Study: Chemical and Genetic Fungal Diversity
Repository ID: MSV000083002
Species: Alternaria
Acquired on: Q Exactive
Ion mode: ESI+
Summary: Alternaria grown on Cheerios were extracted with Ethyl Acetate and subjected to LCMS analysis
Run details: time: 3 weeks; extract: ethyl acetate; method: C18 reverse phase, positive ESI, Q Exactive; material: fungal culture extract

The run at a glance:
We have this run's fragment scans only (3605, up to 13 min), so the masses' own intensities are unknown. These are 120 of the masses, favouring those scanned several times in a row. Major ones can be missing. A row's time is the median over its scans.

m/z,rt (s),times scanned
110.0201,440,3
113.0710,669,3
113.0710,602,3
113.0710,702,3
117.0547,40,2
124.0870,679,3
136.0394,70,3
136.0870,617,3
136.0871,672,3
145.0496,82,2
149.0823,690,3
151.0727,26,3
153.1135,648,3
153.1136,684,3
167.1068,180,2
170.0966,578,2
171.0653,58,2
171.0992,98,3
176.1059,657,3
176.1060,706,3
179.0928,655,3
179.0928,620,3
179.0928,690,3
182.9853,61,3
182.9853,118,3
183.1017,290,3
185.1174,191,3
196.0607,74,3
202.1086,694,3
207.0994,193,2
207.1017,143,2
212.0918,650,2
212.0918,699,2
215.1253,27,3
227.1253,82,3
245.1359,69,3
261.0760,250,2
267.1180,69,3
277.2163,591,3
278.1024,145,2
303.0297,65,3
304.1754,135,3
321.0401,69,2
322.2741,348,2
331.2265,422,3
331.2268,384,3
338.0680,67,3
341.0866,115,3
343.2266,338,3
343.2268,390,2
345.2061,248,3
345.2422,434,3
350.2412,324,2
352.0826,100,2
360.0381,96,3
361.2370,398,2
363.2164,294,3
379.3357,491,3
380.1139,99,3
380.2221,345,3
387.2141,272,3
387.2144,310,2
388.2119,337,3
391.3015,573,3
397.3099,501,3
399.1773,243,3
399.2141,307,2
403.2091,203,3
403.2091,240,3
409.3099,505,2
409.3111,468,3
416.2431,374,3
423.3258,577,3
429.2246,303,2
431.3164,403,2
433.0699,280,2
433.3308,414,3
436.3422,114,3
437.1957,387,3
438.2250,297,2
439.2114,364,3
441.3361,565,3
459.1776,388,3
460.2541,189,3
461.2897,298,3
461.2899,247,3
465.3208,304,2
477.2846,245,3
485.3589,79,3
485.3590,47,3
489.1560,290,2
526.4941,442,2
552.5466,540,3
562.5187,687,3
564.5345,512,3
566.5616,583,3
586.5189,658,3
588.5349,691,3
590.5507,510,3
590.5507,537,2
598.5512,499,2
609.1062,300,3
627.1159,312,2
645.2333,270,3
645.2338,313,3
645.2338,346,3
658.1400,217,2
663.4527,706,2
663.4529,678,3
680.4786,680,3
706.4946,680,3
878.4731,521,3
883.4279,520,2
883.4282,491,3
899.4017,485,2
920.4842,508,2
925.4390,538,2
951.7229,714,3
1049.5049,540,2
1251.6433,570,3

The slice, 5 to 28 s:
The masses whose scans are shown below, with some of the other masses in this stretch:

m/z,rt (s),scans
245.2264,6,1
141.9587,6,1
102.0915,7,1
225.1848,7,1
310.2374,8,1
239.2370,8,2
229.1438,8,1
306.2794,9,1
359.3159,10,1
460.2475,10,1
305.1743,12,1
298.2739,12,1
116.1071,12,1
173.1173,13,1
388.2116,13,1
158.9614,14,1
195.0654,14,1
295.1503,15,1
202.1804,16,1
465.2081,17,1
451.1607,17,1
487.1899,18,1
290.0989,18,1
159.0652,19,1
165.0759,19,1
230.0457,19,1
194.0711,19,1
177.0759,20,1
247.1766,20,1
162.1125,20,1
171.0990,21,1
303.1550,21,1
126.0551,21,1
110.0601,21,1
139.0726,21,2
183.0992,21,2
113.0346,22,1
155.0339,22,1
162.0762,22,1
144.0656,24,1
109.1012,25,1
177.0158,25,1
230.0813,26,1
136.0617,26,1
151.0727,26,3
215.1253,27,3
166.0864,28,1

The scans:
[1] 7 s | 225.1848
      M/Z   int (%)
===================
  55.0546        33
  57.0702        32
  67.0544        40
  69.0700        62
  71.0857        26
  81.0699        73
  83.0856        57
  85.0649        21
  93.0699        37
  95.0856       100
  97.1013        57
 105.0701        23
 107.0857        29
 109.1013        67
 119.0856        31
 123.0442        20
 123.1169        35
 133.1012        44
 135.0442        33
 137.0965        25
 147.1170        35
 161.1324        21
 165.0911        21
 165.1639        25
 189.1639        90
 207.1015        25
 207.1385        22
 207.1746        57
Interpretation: Ion formula C14H25O2+; adduct and structure open.
Peak formulas, by exact mass:
- m/z 207.1746 C14H23O+
- m/z 189.1639 C14H21+
- m/z 165.1639 C12H21+
- m/z 161.1324 C12H17+
- m/z 147.1170 C11H15+
- m/z 137.0965 C9H13O+
- m/z 123.1169 C9H15+
- m/z 119.0856 C9H11+
- m/z 109.1013 C8H13+
- m/z 107.0857 C8H11+
- m/z 105.0701 C8H9+
- m/z 97.1013 C7H13+
- m/z 95.0856 C7H11+
- m/z 93.0699 C7H9+
- m/z 85.0649 C5H9O+
- m/z 83.0856 C6H11+
- m/z 81.0699 C6H9+
- m/z 71.0857 C5H11+
- m/z 69.0700 C5H9+
- m/z 67.0544 C5H7+
- m/z 57.0702 C4H9+
- m/z 55.0546 C4H7+

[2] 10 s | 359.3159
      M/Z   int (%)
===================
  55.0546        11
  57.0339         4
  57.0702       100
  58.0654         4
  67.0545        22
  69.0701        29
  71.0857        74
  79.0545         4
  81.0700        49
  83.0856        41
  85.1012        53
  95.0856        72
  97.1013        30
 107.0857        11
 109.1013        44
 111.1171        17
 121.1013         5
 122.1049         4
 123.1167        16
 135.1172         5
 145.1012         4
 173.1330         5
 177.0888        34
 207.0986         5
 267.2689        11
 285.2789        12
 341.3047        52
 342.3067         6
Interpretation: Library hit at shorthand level: MG 18:0 | C21H42O4 | [M+H]+.
Peak formulas, by exact mass:
- m/z 341.3047 C21H41O3+
- m/z 135.1172 C10H15+
- m/z 123.1167 C9H15+
- m/z 121.1013 C9H13+
- m/z 111.1171 C8H15+
- m/z 109.1013 C8H13+
- m/z 107.0857 C8H11+
- m/z 97.1013 C7H13+
- m/z 95.0856 C7H11+
- m/z 85.1012 C6H13+
- m/z 83.0856 C6H11+
- m/z 81.0700 C6H9+
- m/z 79.0545 C6H7+
- m/z 71.0857 C5H11+
- m/z 69.0701 C5H9+
- m/z 67.0545 C5H7+
- m/z 57.0702 C4H9+
- m/z 57.0339 C3H5O+
- m/z 55.0546 C4H7+

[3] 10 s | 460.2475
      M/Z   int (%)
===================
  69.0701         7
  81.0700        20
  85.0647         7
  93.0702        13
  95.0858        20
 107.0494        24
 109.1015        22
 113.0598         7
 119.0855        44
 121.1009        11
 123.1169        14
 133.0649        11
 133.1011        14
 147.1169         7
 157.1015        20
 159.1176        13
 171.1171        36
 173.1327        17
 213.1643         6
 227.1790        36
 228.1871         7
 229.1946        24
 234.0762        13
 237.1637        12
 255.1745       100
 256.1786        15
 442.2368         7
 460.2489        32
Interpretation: C29H34NO4+; most likely C29H33NO4 as [M+H]+. No structure assigned.
Candidates for C29H33NO4 [M+H]+, with the chance of each:
- Hirsutellone D, CC=CC1C=CC2C3CC(C)CCC3C3Oc4ccc(cc4)CC4C(=O)NC(=O)C4C(=O)C1C23 (4%)
- Xenoacremone G, C=CC1C=CC2C3CC(C)CC(C)C3C3Oc4ccc(cc4)CC4(O)C=C(C(=O)N4)C(=O)C1C23 (4%)
- C=CC1C=C(C)C2C3CC(C)CCC3C3Oc4ccc(cc4)CC4(O)C=C(C(=O)N4)C(=O)C1C32 (3%)
- something else (89%)
Peak formulas, by exact mass:
- m/z 460.2489 precursor
- m/z 442.2368 C29H32NO3+
- m/z 255.1745 C18H23O+
- m/z 237.1637 C18H21+
- m/z 234.0762 C12H12NO4+
- m/z 229.1946 C17H25+
- m/z 227.1790 C17H23+
- m/z 213.1643 C16H21+
- m/z 173.1327 C13H17+
- m/z 171.1171 C13H15+
- m/z 159.1176 C12H15+
- m/z 157.1015 C12H13+
- m/z 147.1169 C11H15+
- m/z 133.1011 C10H13+
- m/z 133.0649 C9H9O+
- m/z 123.1169 C9H15+
- m/z 121.1009 C9H13+
- m/z 119.0855 C9H11+
- m/z 113.0598 C6H9O2+
- m/z 109.1015 C8H13+
- m/z 107.0494 C7H7O+
- m/z 95.0858 C7H11+
- m/z 93.0702 C7H9+
- m/z 85.0647 C5H9O+
- m/z 81.0700 C6H9+
- m/z 69.0701 C5H9+

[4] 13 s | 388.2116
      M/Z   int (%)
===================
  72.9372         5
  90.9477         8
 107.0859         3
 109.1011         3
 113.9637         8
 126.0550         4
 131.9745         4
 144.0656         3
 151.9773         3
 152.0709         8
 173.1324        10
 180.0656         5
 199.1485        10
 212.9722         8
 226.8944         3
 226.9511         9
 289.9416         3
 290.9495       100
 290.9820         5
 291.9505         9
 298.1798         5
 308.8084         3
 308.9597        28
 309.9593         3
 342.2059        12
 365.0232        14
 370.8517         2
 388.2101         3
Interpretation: Ion formula C22H30NO5+; adduct and structure open. A better scan would help confirm this. Much of the strong signal is not assigned to this ion.

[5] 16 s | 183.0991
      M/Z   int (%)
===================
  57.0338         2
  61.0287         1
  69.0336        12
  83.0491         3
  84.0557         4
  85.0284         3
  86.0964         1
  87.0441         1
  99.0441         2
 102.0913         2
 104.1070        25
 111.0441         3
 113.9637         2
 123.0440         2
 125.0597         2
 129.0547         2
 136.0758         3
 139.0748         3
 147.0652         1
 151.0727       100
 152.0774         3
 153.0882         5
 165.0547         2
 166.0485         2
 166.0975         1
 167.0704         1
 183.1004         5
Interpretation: Ion formula C6H11N6O+; adduct and structure open. Possibly formed in the source.

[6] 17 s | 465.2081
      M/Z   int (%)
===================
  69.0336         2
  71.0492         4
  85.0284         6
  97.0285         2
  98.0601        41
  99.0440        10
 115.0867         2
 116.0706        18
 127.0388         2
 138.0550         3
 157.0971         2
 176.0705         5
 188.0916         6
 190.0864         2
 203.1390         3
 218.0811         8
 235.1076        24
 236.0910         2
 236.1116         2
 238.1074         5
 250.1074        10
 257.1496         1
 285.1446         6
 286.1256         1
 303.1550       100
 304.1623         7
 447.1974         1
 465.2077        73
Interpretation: Tentatively COC1=C(NC(CCC(N)=O)COC2OC(CO)C(O)C(O)C2O)CC(O)(CO)CC1=O or a related isomer (C19H32N2O11, [M+H]+).
Candidates for C19H32N2O11 [M+H]+, with the chance of each:
- COC1=C(NC(CCC(N)=O)COC2OC(CO)C(O)C(O)C2O)CC(O)(CO)CC1=O (26%)
- COC1=C(NC(CCC(N)=O)COC2C(CO)OC(O)C(O)C2O)CC(O)(CO)CC1=O (13%)
- something else (61%)
Peak formulas, by exact mass:
- m/z 465.2077 precursor
- m/z 303.1550 C13H23N2O6+
- m/z 285.1446 C13H21N2O5+
- m/z 250.1074 C13H16NO4+
- m/z 238.1074 C12H16NO4+
- m/z 235.1076 C12H15N2O3+
- m/z 218.0811 C12H12NO3+
- m/z 188.0916 C8H14NO4+
- m/z 176.0705 C10H10NO2+
- m/z 116.0706 C5H10NO2+
- m/z 99.0440 C5H7O2+
- m/z 98.0601 C5H8NO+
- m/z 85.0284 C4H5O2+

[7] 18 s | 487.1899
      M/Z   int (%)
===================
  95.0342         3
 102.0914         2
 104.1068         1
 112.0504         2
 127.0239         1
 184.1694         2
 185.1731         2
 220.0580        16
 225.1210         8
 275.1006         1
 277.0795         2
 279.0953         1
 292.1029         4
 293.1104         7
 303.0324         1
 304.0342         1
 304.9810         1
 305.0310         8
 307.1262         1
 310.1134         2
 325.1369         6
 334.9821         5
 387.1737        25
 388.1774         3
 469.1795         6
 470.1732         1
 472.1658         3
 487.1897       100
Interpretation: Appears at about the same time as scan 6, and together they fit one molecule, C19H32N2O11, as [M+H]+ there and [M+Na]+ here. So this ion is probably C19H32N2NaO11+.
Peak formulas, by exact mass:
- m/z 487.1897 precursor
- m/z 472.1658 C18H29N2NaO11+•
- m/z 469.1795 C19H30N2NaO10+
- m/z 387.1737 C15H28N2NaO8+
- m/z 325.1369 C13H22N2NaO6+
- m/z 310.1134 C11H20NO9+
- m/z 307.1262 C13H20N2NaO5+
- m/z 303.0324 C9H12NaO10+
- m/z 293.1104 C12H18N2NaO5+
- m/z 292.1029 C11H18NO8+
- m/z 279.0953 C11H16N2NaO5+
- m/z 277.0795 C11H14N2NaO5+
- m/z 275.1006 C12H16N2NaO4+
- m/z 225.1210 C9H18N2NaO3+
- m/z 220.0580 C9H11NNaO4+
- m/z 184.1694 C11H22NO+
- m/z 104.1068 C5H14NO+
- m/z 102.0914 C5H12NO+
- m/z 95.0342 C2H7O4+

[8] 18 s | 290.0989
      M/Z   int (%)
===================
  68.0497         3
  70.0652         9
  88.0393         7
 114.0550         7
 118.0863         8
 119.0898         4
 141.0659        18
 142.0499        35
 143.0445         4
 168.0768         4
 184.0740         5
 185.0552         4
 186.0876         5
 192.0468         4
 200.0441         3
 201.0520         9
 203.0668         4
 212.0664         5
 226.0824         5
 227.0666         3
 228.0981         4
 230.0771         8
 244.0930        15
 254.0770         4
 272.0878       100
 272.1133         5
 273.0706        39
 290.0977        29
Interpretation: Ion formula C10H16N3O7+; adduct and structure open.
Peak formulas, by exact mass:
- m/z 290.0977 precursor
- m/z 272.0878 C10H14N3O6+
- m/z 244.0930 C9H14N3O5+
- m/z 230.0771 C8H12N3O5+
- m/z 228.0981 C9H14N3O4+
- m/z 226.0824 C9H12N3O4+
- m/z 212.0664 C8H10N3O4+
- m/z 186.0876 C7H12N3O3+
- m/z 142.0499 C6H8NO3+
- m/z 141.0659 C6H9N2O2+
- m/z 118.0863 C5H12NO2+
- m/z 114.0550 C5H8NO2+
- m/z 88.0393 C3H6NO2+
- m/z 70.0652 C4H8N+

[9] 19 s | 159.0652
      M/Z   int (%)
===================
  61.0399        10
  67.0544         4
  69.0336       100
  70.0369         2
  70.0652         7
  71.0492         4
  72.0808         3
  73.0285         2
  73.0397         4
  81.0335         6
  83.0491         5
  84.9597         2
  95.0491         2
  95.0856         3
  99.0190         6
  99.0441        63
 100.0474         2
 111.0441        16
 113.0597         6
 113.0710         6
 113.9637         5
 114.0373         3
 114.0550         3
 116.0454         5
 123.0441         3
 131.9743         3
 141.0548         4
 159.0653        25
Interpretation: Ion formula C7H11O4+; adduct and structure open.
Peak formulas, by exact mass:
- m/z 159.0653 precursor
- m/z 113.0597 C6H9O2+
- m/z 111.0441 C6H7O2+
- m/z 99.0441 C5H7O2+
- m/z 83.0491 C5H7O+
- m/z 81.0335 C5H5O+
- m/z 71.0492 C4H7O+
- m/z 69.0336 C4H5O+

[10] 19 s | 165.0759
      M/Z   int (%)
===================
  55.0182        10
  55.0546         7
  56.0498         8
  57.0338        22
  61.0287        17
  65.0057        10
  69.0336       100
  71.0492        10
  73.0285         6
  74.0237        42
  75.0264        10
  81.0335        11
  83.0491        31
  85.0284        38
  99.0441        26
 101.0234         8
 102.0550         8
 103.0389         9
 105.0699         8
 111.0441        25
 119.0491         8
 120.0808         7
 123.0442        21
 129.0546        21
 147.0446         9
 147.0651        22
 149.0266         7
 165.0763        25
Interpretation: Ion formula C6H13O5+; adduct and structure open.
Candidates, with the chance of each:
- Mannitol, OCC(O)C(O)C(O)C(O)CO as [M+H-H2O]+ (9%)
- 1,5-anhydro-glucitol, OCC1OCC(O)C(O)C1O as [M+H]+ (9%)
- 2-[(1R)-1,2-dihydroxyethyl]oxolane-3,4-diol, OCC(O)C1OCC(O)C1O as [M+H]+ (7%)
- 3,4,5-trihydroxy-2-(hydroxymethyl)pentanal, O=CC(CO)C(O)C(O)CO as [M+H]+ (5%)
- something else (70%)
Peak formulas, by exact mass:
- m/z 165.0763 precursor
- m/z 147.0651 C6H11O4+
- m/z 129.0546 C6H9O3+
- m/z 111.0441 C6H7O2+
- m/z 103.0389 C4H7O3+
- m/z 101.0234 C4H5O3+
- m/z 99.0441 C5H7O2+
- m/z 85.0284 C4H5O2+
- m/z 83.0491 C5H7O+
- m/z 81.0335 C5H5O+
- m/z 73.0285 C3H5O2+
- m/z 71.0492 C4H7O+
- m/z 69.0336 C4H5O+
- m/z 61.0287 C2H5O2+
- m/z 57.0338 C3H5O+
- m/z 55.0546 C4H7+
- m/z 55.0182 C3H3O+

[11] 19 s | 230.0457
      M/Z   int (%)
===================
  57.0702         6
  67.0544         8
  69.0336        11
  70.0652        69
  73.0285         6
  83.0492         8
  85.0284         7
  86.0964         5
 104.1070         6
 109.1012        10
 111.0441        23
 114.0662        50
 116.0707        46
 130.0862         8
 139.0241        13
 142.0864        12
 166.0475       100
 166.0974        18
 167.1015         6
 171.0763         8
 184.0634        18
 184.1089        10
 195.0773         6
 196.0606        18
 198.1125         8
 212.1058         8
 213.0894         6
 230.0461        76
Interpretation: C7H13NNaO4S+; most likely C7H13NO4S as [M+Na]+. No structure assigned.
Candidates for C7H13NO4S [M+Na]+, with the chance of each:
- N-Acetylmethionine sulfoxide, CC(=O)NC(CCS(C)=O)C(=O)O (29%)
- something else (71%)
Peak formulas, by exact mass:
- m/z 230.0461 precursor
- m/z 166.0475 C6H9NNaO3+
- m/z 142.0864 C7H12NO2+
- m/z 130.0862 C6H12NO2+
- m/z 116.0707 C5H10NO2+
- m/z 111.0441 C6H7O2+
- m/z 86.0964 C5H12N+
- m/z 85.0284 C4H5O2+
- m/z 83.0492 C5H7O+
- m/z 73.0285 C3H5O2+
- m/z 70.0652 C4H8N+
- m/z 69.0336 C4H5O+
- m/z 67.0544 C5H7+
- m/z 57.0702 C4H9+

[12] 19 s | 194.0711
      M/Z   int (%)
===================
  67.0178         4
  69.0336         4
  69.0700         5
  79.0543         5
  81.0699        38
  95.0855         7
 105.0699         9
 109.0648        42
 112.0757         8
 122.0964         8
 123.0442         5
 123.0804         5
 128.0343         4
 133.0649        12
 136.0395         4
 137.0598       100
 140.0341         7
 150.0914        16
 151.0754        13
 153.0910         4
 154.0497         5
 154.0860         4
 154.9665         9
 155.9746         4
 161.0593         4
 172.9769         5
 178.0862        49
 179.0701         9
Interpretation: No confident match or formula.

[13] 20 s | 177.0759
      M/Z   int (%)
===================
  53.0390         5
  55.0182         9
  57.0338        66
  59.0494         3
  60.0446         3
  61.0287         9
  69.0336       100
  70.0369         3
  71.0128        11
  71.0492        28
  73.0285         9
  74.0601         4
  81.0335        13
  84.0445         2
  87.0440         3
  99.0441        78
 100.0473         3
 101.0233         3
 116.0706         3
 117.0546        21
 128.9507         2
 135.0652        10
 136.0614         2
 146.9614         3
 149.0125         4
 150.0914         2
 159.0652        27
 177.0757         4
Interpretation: Ion formula C7H13O5+; adduct and structure open.
Peak formulas, by exact mass:
- m/z 177.0757 precursor
- m/z 159.0652 C7H11O4+
- m/z 135.0652 C5H11O4+
- m/z 117.0546 C5H9O3+
- m/z 99.0441 C5H7O2+
- m/z 81.0335 C5H5O+
- m/z 73.0285 C3H5O2+
- m/z 71.0492 C4H7O+
- m/z 71.0128 C3H3O2+
- m/z 69.0336 C4H5O+
- m/z 61.0287 C2H5O2+
- m/z 57.0338 C3H5O+
- m/z 55.0182 C3H3O+
- m/z 53.0390 C4H5+

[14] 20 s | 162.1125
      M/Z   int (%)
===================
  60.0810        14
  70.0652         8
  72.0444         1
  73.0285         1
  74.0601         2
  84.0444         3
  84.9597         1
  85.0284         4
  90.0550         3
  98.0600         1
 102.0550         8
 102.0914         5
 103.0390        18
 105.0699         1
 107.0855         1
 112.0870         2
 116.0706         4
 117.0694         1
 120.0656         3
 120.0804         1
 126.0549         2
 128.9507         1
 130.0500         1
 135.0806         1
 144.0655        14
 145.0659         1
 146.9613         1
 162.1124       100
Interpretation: Ion formula C7H16NO3+; adduct and structure open.
Peak formulas, by exact mass:
- m/z 162.1124 precursor
- m/z 120.0656 C4H10NO3+
- m/z 116.0706 C5H10NO2+
- m/z 103.0390 C4H7O3+
- m/z 102.0914 C5H12NO+
- m/z 102.0550 C4H8NO2+
- m/z 98.0600 C5H8NO+
- m/z 90.0550 C3H8NO2+
- m/z 85.0284 C4H5O2+
- m/z 84.0444 C4H6NO+
- m/z 74.0601 C3H8NO+
- m/z 73.0285 C3H5O2+
- m/z 72.0444 C3H6NO+
- m/z 70.0652 C4H8N+
- m/z 60.0810 C3H10N+

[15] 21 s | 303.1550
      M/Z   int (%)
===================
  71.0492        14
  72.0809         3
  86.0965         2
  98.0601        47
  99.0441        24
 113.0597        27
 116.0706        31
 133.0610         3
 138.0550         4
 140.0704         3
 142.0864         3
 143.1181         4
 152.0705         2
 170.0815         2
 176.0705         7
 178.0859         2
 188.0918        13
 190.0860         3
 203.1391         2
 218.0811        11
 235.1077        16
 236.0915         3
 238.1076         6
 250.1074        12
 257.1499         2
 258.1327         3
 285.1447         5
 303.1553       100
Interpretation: Ion formula C13H23N2O6+; adduct and structure open.
Peak formulas, by exact mass:
- m/z 303.1553 precursor
- m/z 285.1447 C13H21N2O5+
- m/z 258.1327 C12H20NO5+
- m/z 257.1499 C12H21N2O4+
- m/z 250.1074 C13H16NO4+
- m/z 238.1076 C12H16NO4+
- m/z 236.0915 C12H14NO4+
- m/z 235.1077 C12H15N2O3+
- m/z 218.0811 C12H12NO3+
- m/z 203.1391 C9H19N2O3+
- m/z 190.0860 C11H12NO2+
- m/z 188.0918 C8H14NO4+
- m/z 178.0859 C10H12NO2+
- m/z 176.0705 C10H10NO2+
- m/z 170.0815 C8H12NO3+
- m/z 152.0705 C8H10NO2+
- m/z 143.1181 C7H15N2O+
- m/z 142.0864 C7H12NO2+
- m/z 140.0704 C7H10NO2+
- m/z 138.0550 C7H8NO2+
- m/z 133.0610 C4H9N2O3+
- m/z 116.0706 C5H10NO2+
- m/z 113.0597 C6H9O2+
- m/z 99.0441 C5H7O2+
- m/z 98.0601 C5H8NO+
- m/z 86.0965 C5H12N+
- m/z 72.0809 C4H10N+
- m/z 71.0492 C4H7O+

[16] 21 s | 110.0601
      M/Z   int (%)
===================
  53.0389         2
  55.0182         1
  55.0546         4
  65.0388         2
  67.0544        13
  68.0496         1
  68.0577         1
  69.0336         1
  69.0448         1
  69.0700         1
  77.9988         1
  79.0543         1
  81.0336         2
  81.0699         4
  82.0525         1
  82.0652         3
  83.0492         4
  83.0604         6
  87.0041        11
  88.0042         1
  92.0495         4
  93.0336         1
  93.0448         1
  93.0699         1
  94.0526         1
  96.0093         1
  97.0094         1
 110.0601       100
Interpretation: Ion formula C6H8NO+; adduct and structure open.
Peak formulas, by exact mass:
- m/z 110.0601 precursor
- m/z 93.0336 C6H5O+
- m/z 92.0495 C6H6N+
- m/z 83.0492 C5H7O+
- m/z 82.0652 C5H8N+
- m/z 81.0336 C5H5O+
- m/z 69.0336 C4H5O+
- m/z 68.0496 C4H6N+
- m/z 67.0544 C5H7+
- m/z 65.0388 C5H5+
- m/z 55.0546 C4H7+
- m/z 55.0182 C3H3O+
- m/z 53.0389 C4H5+

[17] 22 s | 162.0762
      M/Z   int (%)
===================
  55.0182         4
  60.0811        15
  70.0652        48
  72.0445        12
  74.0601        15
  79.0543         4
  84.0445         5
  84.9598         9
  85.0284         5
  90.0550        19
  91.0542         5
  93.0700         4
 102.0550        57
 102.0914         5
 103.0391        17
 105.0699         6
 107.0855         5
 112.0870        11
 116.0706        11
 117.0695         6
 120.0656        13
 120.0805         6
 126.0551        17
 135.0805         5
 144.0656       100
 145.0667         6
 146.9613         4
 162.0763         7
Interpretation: C6H12NO4+; most likely C6H11NO4 as [M+H]+. No structure assigned.
Peak formulas, by exact mass:
- m/z 162.0763 precursor
- m/z 144.0656 C6H10NO3+
- m/z 126.0551 C6H8NO2+
- m/z 120.0656 C4H10NO3+
- m/z 116.0706 C5H10NO2+
- m/z 103.0391 C4H7O3+
- m/z 102.0550 C4H8NO2+
- m/z 90.0550 C3H8NO2+
- m/z 85.0284 C4H5O2+
- m/z 84.0445 C4H6NO+
- m/z 74.0601 C3H8NO+
- m/z 72.0445 C3H6NO+
- m/z 70.0652 C4H8N+
- m/z 60.0811 C3H10N+
- m/z 55.0182 C3H3O+

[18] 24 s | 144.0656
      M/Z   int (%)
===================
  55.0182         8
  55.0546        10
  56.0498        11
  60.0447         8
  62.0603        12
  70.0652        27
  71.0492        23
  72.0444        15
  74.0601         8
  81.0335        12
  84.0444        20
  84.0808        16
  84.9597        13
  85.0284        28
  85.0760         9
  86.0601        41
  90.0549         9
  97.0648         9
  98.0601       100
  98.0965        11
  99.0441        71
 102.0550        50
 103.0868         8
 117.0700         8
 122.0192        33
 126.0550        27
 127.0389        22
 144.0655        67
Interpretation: Comes out with scan 17, and the two masses fit one molecule, C6H11NO4, as [M+H]+ there and [M+H-H2O]+ here. The ion is then C6H10NO3+.
Peak formulas, by exact mass:
- m/z 144.0655 precursor
- m/z 127.0389 C6H7O3+
- m/z 126.0550 C6H8NO2+
- m/z 102.0550 C4H8NO2+
- m/z 99.0441 C5H7O2+
- m/z 98.0601 C5H8NO+
- m/z 90.0549 C3H8NO2+
- m/z 86.0601 C4H8NO+
- m/z 85.0284 C4H5O2+
- m/z 84.0444 C4H6NO+
- m/z 81.0335 C5H5O+
- m/z 74.0601 C3H8NO+
- m/z 72.0444 C3H6NO+
- m/z 71.0492 C4H7O+
- m/z 70.0652 C4H8N+
- m/z 62.0603 C2H8NO+
- m/z 60.0447 C2H6NO+
- m/z 56.0498 C3H6N+
- m/z 55.0546 C4H7+
- m/z 55.0182 C3H3O+

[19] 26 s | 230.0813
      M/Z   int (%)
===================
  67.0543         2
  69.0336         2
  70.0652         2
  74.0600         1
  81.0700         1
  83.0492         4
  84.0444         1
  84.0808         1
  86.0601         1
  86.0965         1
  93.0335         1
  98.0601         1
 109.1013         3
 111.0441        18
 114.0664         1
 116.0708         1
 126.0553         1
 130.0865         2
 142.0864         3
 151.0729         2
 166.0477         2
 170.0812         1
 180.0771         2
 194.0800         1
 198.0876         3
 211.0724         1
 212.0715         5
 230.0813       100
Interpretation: Ion formula C13H12NO3+; adduct and structure open.
Peak formulas, by exact mass:
- m/z 230.0813 precursor
- m/z 212.0715 C13H10NO2+
- m/z 126.0553 C6H8NO2+
- m/z 111.0441 C6H7O2+
- m/z 98.0601 C5H8NO+
- m/z 93.0335 C6H5O+
- m/z 84.0444 C4H6NO+
- m/z 83.0492 C5H7O+
- m/z 69.0336 C4H5O+
- m/z 67.0543 C5H7+

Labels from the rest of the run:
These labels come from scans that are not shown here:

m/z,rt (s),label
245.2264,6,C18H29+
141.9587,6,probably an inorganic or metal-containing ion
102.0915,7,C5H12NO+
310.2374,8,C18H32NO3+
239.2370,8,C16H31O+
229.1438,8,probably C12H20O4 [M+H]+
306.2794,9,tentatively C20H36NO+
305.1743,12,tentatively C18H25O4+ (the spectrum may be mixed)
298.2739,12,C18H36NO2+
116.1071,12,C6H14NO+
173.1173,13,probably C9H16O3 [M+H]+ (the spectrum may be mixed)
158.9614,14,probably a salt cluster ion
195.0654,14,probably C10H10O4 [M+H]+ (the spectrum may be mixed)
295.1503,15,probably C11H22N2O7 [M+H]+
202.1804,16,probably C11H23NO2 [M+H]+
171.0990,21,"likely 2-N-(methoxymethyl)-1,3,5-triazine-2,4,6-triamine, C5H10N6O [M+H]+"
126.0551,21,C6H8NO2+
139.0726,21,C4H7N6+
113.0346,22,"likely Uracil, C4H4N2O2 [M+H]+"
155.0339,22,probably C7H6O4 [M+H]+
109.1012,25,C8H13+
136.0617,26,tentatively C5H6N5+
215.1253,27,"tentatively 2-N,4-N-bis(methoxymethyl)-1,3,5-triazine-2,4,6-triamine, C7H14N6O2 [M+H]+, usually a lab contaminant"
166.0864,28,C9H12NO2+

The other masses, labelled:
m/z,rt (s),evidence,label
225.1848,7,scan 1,C14H25O2+
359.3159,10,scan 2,"putatively MG 18:0, C21H42O4 [M+H]+"
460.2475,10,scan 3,probably C29H33NO4 [M+H]+
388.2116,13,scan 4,probably C22H30NO5+ (the spectrum may be mixed)
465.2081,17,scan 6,"tentatively COC1=C(NC(CCC(N)=O)COC2OC(CO)C(O)C(O)C2O)CC(O)(CO)CC1=O or an isomer, C19H32N2O11 [M+H]+"
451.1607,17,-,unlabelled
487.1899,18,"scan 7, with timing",probably [M+Na]+ of the molecule that gives 465.2081 (C19H32N2O11)
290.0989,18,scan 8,C10H16N3O7+
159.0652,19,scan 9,C7H11O4+
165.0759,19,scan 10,C6H13O5+
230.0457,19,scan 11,probably C7H13NO4S [M+Na]+
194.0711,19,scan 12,unlabelled
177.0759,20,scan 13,C7H13O5+
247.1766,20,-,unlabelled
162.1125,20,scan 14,C7H16NO3+
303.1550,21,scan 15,C13H23N2O6+
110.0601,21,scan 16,C6H8NO+
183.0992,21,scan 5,probably C6H11N6O+
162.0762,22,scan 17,probably C6H11NO4 [M+H]+
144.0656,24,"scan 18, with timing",probably [M+H-H2O]+ of the molecule that gives 162.0762 (C6H11NO4)
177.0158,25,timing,probably [M+Na]+ of the molecule that gives 155.0339 (C7H6O4)
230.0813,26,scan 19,C13H12NO3+
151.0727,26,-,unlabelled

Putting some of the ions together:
- At 17 s, 2 masses probably come from one molecule, tentatively COC1=C(NC(CCC(N)=O)COC2OC(CO)C(O)C(O)C2O)CC(O)(CO)CC1=O or an isomer (C19H32N2O11): 465.2081 [M+H]+ and 487.1899 [M+Na]+.
- At 22 s, 2 masses probably come from one molecule, C7H6O4: 155.0339 [M+H]+ and 177.0158 [M+Na]+.
- At 22 s, 2 masses probably come from one molecule, C6H11NO4: 162.0762 [M+H]+ and 144.0656 [M+H-H2O]+.